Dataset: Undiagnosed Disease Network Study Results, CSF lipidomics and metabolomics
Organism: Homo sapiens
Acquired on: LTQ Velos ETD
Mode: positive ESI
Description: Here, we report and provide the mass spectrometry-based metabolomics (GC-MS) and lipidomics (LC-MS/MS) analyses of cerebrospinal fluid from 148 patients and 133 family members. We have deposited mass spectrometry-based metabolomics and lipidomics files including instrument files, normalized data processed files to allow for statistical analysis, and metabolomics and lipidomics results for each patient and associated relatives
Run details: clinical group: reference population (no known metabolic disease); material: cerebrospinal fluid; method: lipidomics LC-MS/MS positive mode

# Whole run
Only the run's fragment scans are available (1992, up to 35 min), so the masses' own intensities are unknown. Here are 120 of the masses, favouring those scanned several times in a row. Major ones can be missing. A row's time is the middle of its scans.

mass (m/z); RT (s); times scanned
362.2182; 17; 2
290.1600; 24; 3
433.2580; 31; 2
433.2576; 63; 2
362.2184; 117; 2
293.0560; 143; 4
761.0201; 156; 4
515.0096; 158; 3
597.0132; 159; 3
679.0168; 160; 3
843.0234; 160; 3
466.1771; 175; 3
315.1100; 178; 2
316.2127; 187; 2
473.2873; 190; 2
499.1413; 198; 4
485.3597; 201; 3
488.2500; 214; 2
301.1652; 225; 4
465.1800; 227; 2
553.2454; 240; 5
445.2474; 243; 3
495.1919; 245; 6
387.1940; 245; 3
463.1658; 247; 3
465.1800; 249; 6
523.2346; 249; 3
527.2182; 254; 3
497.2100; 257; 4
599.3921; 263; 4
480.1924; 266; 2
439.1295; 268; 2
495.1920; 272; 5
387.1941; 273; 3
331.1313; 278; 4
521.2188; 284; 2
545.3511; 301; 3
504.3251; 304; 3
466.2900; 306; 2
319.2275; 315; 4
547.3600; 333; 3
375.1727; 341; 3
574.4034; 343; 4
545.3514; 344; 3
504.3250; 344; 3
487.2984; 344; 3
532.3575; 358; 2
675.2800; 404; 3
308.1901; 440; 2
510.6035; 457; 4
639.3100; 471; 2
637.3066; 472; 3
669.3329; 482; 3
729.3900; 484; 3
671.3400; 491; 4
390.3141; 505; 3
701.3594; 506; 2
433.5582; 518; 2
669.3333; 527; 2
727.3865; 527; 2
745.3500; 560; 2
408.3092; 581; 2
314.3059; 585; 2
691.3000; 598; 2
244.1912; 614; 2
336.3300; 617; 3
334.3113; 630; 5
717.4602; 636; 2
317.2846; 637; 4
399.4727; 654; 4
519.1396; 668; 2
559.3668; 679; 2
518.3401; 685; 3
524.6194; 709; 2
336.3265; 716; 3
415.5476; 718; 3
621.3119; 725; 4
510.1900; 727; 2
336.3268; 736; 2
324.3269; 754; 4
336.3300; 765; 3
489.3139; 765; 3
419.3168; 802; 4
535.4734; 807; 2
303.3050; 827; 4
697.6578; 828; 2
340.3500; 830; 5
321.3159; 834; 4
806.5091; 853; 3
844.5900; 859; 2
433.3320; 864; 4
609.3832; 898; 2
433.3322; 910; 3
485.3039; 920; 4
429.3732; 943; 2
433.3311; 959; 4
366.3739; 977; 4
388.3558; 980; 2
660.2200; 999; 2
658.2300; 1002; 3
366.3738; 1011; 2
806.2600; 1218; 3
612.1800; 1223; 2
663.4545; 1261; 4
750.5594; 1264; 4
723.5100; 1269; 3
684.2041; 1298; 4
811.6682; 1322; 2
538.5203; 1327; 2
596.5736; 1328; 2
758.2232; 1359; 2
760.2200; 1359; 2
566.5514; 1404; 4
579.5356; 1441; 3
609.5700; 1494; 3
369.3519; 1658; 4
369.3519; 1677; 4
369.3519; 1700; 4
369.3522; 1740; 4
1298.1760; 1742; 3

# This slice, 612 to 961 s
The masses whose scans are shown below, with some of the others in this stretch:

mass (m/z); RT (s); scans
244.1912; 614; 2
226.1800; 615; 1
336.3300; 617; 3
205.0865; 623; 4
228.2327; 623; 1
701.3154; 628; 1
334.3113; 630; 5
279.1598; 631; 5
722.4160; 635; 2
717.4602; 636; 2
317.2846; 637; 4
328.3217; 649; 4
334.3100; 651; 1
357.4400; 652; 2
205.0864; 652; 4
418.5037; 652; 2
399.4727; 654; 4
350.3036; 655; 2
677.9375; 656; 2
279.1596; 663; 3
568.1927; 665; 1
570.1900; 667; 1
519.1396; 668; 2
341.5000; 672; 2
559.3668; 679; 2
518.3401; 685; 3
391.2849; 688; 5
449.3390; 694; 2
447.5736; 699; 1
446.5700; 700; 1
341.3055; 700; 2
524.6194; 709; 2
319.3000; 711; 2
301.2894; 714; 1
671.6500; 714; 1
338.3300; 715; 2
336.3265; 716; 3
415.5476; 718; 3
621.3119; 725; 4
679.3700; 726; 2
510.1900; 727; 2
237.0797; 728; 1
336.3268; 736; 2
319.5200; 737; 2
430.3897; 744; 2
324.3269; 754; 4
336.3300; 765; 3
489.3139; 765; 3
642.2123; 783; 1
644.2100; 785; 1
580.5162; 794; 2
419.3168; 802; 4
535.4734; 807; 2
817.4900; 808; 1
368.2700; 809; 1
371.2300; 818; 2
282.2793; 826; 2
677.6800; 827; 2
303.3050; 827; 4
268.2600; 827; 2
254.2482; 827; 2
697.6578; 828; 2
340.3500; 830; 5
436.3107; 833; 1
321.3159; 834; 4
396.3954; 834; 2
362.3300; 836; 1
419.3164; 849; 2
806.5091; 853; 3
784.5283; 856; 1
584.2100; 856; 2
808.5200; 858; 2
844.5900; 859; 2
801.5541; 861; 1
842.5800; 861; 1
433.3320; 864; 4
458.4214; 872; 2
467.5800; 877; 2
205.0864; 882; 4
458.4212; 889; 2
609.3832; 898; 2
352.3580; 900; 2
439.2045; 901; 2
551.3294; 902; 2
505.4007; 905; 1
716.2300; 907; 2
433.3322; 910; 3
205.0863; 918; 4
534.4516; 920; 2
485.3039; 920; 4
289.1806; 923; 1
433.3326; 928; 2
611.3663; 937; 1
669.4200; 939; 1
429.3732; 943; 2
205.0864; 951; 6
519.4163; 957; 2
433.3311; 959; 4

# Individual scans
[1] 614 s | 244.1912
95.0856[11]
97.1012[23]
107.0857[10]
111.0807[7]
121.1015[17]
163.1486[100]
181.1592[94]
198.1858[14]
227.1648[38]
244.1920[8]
The ion is C13H26NO3+.
Fragment ions: 95.0856: C7H11+; 97.1012: C7H13+; 107.0857: C8H11+; 111.0807: C7H11O+; 121.1015: C9H13+; 163.1486: C12H19+; 181.1592: C12H21O+ (loss of CH5NO2); 198.1858: C12H24NO+ (loss of CH2O2); 227.1648: C13H23O3+ (loss of NH3); 244.1920: C13H26NO3+ (precursor)

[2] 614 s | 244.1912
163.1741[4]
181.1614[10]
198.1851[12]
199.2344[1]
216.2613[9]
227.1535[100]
Tentative composition C13H26NO3+. A better scan would help confirm this.

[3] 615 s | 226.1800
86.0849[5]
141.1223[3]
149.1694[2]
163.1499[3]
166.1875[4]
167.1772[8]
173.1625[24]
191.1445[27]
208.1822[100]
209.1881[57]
Tentative composition C13H24NO2+. A better scan would help confirm this. Much of the strong signal is not assigned to this ion.

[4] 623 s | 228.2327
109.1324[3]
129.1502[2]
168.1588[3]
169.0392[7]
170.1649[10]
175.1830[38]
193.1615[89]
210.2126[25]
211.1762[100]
Tentative composition C14H30NO+. A better scan would help confirm this.

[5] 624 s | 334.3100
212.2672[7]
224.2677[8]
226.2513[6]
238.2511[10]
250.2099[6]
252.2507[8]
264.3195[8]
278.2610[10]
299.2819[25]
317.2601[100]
Tentative composition C22H40NO+. A better scan would help confirm this. Much of the strong signal is not assigned to this ion.

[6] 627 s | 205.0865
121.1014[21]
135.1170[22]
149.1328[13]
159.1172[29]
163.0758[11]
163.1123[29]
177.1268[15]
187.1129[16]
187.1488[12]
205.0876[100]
Tentative composition C12H13O3+. A better scan would help confirm this.

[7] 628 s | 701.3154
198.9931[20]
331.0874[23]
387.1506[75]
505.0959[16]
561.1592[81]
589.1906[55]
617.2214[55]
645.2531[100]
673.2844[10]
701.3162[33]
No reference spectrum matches. Candidate ion formulas, none certain: C35H50NaO13+ 0.60. If right, neutral C35H50O13, [M+Na]+. Under C35H50NaO13+: assigned ions: 673.2844 C33H46NaO13+, 645.2531 C31H42NaO13+, 617.2214 C29H38NaO13+, 589.1906 C27H34NaO13+, 561.1592 C25H30NaO13+, 505.0959 C21H22NaO13+, 387.1506 C14H27O12+, 331.0874 C10H19O12+. Mass differences fit C2H4 to 673.2844, C4H8 to 645.2531.

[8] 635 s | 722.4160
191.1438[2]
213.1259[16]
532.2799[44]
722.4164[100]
[M+Na]+ of C42H57N3O6; best candidate, uncertain: Antioxidant TH-1790, Cc1cc(C(C)(C)C)c(O)c(C)c1Cn1c(=O)n(Cc2c(C)cc(C(C)(C)C)c(O)c2C)c(=O)n(Cc2c(C)cc(C(C)(C)C)c(O)c2C)c1=O. Likely class: Benzene and substituted derivatives.
Fragment ions: 191.1438: C13H19O+; 213.1259: C13H18NaO+; 532.2799: C29H39N3NaO5+; 722.4164: C42H57N3NaO6+ (precursor)
Possible structures for C42H57N3O6 [M+Na]+ (probability): Antioxidant TH-1790, Cc1cc(C(C)(C)C)c(O)c(C)c1Cn1c(=O)n(Cc2c(C)cc(C(C)(C)C)c(O)c2C)c(=O)n(Cc2c(C)cc(C(C)(C)C)c(O)c2C)c1=O 57%; CCc1cc(Cn2c(=O)n(Cc3cc(CC)c(O)c(C(C)(C)C)c3)c(=O)n(Cc3cc(CC)c(O)c(C(C)(C)C)c3)c2=O)cc(C(C)(C)C)c1O 4%; CC(C)c1cc(Cn2c(=O)n(Cc3cc(C(C)C)c(O)c(C(C)C)c3)c(=O)n(Cc3cc(C(C)C)c(O)c(C(C)C)c3)c2=O)cc(C(C)C)c1O 4%; none of these 35%

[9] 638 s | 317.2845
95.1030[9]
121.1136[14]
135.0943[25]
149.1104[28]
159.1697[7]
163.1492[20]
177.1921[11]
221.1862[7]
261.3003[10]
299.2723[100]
The ion is C22H37O+. A better scan would help confirm this.

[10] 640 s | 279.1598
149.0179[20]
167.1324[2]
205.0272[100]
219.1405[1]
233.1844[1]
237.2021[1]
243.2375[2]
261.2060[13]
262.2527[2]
The ion is C16H23O4+. A better scan would help confirm this. Much of the strong signal is not assigned to this ion.

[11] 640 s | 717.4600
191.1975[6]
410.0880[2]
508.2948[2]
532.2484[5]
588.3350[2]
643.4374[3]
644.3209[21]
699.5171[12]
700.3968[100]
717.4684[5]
Comes out with scan 8, and the two masses fit one molecule, C42H57N3O6, as [M+Na]+ there and [M+NH4]+ here. The ion is then C42H61N4O6+.

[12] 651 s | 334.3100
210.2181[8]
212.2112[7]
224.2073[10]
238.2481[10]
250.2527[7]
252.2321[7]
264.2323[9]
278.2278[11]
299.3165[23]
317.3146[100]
Tentative composition C22H40NO+. A better scan would help confirm this. Much of the strong signal is not assigned to this ion.

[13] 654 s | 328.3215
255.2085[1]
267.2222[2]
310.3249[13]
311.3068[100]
The ion is C20H42NO2+. Much of the strong signal is not assigned to this ion.

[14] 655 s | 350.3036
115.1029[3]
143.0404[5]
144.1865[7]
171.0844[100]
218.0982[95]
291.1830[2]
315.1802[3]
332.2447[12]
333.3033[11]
The ion is C20H41NNaO2+. Another ion of the same compound would help confirm this.

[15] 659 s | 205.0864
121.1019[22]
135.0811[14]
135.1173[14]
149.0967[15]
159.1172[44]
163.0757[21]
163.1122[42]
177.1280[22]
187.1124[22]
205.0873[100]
Tentative composition C12H13O3+. A better scan would help confirm this.

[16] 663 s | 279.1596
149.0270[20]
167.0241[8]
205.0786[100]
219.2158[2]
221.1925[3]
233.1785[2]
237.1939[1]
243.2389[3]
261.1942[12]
The ion is C16H23O4+. A better scan would help confirm this. Much of the strong signal is not assigned to this ion.

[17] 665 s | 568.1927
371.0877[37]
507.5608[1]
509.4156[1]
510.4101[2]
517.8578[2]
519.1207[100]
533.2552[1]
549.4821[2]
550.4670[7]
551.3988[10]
Reads as siloxane background ion. A better scan would help confirm this.

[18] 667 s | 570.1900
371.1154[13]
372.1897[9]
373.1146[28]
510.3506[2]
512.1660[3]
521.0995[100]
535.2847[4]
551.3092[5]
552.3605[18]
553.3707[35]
Tentative composition C28H32N3O8S+. A better scan would help confirm this. Much of the strong signal is not assigned to this ion.

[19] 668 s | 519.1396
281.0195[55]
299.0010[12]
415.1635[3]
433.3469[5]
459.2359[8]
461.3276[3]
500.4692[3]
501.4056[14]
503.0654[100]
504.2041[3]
Reads as siloxane background ion. A better scan would help confirm this.

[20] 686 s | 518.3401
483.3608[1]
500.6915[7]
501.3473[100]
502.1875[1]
Tentative composition C30H49NO4P+. Another ion of the same compound would help confirm this. Much of the strong signal is not assigned to this ion.

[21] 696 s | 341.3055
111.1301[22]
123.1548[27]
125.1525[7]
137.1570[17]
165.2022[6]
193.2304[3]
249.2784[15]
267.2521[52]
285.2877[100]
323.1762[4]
Tentative composition C21H41O3+. A better scan would help confirm this.

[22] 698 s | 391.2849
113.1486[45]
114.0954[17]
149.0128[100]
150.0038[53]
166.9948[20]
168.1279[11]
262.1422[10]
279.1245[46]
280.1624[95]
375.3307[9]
The ion is C24H39O4+. A better scan would help confirm this. Much of the strong signal is not assigned to this ion.

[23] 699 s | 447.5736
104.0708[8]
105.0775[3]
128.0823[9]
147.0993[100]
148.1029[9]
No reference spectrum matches. No formula scored well. Small ions: 128.0823 C5H10N3O+, 104.0708 C4H10NO2+.

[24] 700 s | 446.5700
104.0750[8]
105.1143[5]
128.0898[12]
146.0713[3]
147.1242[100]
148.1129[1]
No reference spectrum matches. No formula scored well. Small ions: 147.1242 C5H15N4O+, 105.1143 C3H13N4+.

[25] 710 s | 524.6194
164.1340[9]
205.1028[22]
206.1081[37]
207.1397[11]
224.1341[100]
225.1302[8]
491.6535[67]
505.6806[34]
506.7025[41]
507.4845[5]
Reads as inorganic or metal-containing ion. A better scan would help confirm this.

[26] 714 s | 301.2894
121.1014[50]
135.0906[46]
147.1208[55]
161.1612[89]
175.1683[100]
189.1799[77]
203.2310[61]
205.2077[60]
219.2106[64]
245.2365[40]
The ion is C22H37+. A better scan would help confirm this.

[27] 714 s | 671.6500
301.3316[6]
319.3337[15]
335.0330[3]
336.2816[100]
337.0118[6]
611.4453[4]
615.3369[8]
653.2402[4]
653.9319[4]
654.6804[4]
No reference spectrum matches. Candidate ion formulas, none certain: C49H83+ 0.09.

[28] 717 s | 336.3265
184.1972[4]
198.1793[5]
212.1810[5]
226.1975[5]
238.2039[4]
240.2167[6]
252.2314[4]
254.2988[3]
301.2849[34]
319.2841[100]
The ion is C22H42NO+. A better scan would help confirm this.

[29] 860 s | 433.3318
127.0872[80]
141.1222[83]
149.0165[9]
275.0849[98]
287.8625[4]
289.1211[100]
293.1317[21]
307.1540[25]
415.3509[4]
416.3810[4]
Tentative composition C27H45O4+. A better scan would help confirm this. Much of the strong signal is not assigned to this ion.

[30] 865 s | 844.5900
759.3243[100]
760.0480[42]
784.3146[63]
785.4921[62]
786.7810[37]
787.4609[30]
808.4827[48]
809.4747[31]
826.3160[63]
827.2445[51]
Tentative composition C49H83NO8P+. A better scan would help confirm this. Much of the strong signal is not assigned to this ion.

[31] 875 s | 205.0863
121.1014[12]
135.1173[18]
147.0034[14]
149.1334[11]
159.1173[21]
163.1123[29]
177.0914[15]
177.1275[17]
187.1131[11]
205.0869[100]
Tentative composition C12H13O3+. A better scan would help confirm this.

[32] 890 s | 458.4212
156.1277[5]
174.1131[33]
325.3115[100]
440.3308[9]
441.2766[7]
Tentative composition C27H56NO4+.
Fragment ions: 174.1131: C8H16NO3+; 325.3115: C21H41O2+

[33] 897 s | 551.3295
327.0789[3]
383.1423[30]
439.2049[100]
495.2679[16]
[M+H]+ of C34H47O4P; best candidate, uncertain: bis(2,4-ditert-butylphenyl) phenyl phosphate, CC(C)(C)c1ccc(OP(=O)(Oc2ccccc2)Oc2ccc(C(C)(C)C)cc2C(C)(C)C)c(C(C)(C)C)c1.
Fragment ions: 383.1423: C22H24O4P+; 439.2049: C26H32O4P+; 495.2679: C30H40O4P+ (loss of C4H8)
Possible structures for C34H47O4P [M+H]+ (probability): bis(2,4-ditert-butylphenyl) phenyl phosphate, CC(C)(C)c1ccc(OP(=O)(Oc2ccccc2)Oc2ccc(C(C)(C)C)cc2C(C)(C)C)c(C(C)(C)C)c1 55%; none of these 45%

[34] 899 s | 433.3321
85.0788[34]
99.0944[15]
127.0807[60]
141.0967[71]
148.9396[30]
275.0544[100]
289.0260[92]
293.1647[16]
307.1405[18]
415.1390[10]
Tentative composition C27H45O4+. A better scan would help confirm this. Much of the strong signal is not assigned to this ion.

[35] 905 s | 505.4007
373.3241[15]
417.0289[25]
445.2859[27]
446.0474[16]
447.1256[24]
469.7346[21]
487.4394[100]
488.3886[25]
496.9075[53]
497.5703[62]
Tentative composition C30H53N2O4+. A better scan would help confirm this. Much of the strong signal is not assigned to this ion.

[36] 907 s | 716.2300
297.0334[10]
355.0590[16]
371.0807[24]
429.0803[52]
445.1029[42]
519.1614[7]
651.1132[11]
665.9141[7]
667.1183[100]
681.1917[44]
Reads as siloxane background ion. A better scan would help confirm this.

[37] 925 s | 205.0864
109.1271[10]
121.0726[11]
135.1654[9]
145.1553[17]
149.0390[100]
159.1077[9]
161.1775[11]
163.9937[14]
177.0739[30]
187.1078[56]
Tentative composition C12H13O3+.

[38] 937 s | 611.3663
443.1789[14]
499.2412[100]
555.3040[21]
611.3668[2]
Tentative composition C40H52O3P+.
Fragment ions: 443.1789: C28H28O3P+; 499.2412: C32H36O3P+; 555.3040: C36H44O3P+ (loss of C4H8); 611.3668: C40H52O3P+ (precursor)
Possible structures for C40H51O3P [M+H]+ (probability): CC(C)(C)c1ccc(OP(Oc2ccc(-c3ccccc3)cc2)Oc2ccc(C(C)(C)C)cc2C(C)(C)C)c(C(C)(C)C)c1 (in silico) 10%; none of these 90%

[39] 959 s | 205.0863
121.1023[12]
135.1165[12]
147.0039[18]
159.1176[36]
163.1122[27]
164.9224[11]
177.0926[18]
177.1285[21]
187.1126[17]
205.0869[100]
Tentative composition C12H13O3+. A better scan would help confirm this.

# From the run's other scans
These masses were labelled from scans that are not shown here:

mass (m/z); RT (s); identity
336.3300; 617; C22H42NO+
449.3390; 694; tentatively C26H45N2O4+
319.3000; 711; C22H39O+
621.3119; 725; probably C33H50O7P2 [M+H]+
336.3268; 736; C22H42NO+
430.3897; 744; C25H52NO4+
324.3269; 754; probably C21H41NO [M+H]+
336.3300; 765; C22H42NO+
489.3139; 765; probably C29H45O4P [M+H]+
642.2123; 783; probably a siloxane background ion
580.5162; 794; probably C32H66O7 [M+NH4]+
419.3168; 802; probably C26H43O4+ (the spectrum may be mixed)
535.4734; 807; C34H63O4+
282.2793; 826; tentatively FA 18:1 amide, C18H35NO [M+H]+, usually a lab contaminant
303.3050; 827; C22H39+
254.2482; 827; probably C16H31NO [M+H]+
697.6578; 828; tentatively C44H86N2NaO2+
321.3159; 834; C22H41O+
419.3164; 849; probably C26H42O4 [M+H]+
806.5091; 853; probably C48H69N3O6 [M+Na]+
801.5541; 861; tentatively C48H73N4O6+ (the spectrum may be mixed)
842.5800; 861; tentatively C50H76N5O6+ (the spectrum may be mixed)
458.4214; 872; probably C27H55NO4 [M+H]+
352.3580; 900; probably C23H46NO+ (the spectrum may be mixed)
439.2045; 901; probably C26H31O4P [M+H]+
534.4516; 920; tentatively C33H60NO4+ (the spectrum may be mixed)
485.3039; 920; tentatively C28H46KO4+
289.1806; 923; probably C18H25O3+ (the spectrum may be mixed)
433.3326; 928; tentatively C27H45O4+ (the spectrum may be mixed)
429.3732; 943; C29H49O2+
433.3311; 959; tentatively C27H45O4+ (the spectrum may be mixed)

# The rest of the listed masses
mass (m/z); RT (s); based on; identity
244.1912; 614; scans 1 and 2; C13H26NO3+
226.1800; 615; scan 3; tentatively C13H24NO2+ (the spectrum may be mixed)
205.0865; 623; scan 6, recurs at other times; tentatively C12H13O3+ (perhaps background, or a peak's tail)
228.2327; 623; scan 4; tentatively C14H30NO+
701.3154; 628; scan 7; unknown
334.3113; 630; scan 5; tentatively C22H40NO+ (the spectrum may be mixed)
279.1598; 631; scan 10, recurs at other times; probably C16H23O4+ (the spectrum may be mixed) (perhaps background, or a peak's tail)
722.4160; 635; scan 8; tentatively Antioxidant TH-1790, C42H57N3O6 [M+Na]+, usually a lab contaminant
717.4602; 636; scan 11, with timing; probably [M+NH4]+ of the molecule that gives 722.4160 (tentatively Antioxidant TH-1790), usually a lab contaminant
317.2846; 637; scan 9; probably C22H37O+
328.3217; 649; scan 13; probably C20H42NO2+ (the spectrum may be mixed)
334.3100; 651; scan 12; tentatively C22H40NO+ (the spectrum may be mixed)
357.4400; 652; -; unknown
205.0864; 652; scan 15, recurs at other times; tentatively C12H13O3+ (perhaps background, or a peak's tail)
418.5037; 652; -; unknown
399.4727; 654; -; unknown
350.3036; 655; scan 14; probably C20H41NNaO2+
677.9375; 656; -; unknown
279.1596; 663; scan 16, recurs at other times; probably C16H23O4+ (the spectrum may be mixed) (perhaps background, or a peak's tail)
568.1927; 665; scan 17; probably a siloxane background ion
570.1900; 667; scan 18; tentatively C28H32N3O8S+ (the spectrum may be mixed)
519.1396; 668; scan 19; probably a siloxane background ion
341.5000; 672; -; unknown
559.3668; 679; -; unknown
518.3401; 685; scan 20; tentatively C30H49NO4P+ (the spectrum may be mixed)
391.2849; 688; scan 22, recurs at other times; probably C24H39O4+ (the spectrum may be mixed) (perhaps background, or a peak's tail)
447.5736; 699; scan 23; unknown
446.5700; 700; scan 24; unknown
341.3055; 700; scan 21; tentatively C21H41O3+
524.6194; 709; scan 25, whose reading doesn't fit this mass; unknown
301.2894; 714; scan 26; probably C22H37+
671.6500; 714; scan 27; unknown
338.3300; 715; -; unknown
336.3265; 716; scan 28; probably C22H42NO+
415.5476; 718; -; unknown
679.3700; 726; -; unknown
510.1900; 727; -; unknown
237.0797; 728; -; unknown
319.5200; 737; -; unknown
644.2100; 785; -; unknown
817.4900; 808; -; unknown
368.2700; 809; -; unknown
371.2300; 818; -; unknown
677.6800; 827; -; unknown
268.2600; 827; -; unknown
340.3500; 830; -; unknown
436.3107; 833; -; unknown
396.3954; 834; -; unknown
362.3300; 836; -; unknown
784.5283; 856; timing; probably [M+H]+ of the molecule that gives 806.5091 (C48H69N3O6)
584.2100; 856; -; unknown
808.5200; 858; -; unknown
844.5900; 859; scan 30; tentatively C49H83NO8P+ (the spectrum may be mixed)
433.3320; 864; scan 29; tentatively C27H45O4+ (the spectrum may be mixed)
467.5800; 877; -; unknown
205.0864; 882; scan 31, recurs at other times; tentatively C12H13O3+ (perhaps background, or a peak's tail)
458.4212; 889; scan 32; tentatively C27H56NO4+
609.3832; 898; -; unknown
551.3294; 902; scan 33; tentatively bis(2,4-ditert-butylphenyl) phenyl phosphate, C34H47O4P [M+H]+, usually a lab contaminant
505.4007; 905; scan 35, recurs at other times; tentatively C30H53N2O4+ (the spectrum may be mixed) (perhaps background, or a peak's tail)
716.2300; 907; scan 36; probably a siloxane background ion
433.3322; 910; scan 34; tentatively C27H45O4+ (the spectrum may be mixed)
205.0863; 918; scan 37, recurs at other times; tentatively C12H13O3+ (perhaps background, or a peak's tail)
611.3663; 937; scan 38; tentatively C40H52O3P+
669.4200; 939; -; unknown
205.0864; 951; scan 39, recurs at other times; tentatively C12H13O3+ (perhaps background, or a peak's tail)
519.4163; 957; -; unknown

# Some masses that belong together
- At 635 s, 2 masses probably come from one molecule, tentatively Antioxidant TH-1790 (C42H57N3O6), usually a lab contaminant: 722.4160 [M+Na]+ and 717.4602 [M+NH4]+.
- At 853 s, 2 masses probably come from one molecule, C48H69N3O6: 806.5091 [M+Na]+ and 784.5283 [M+H]+.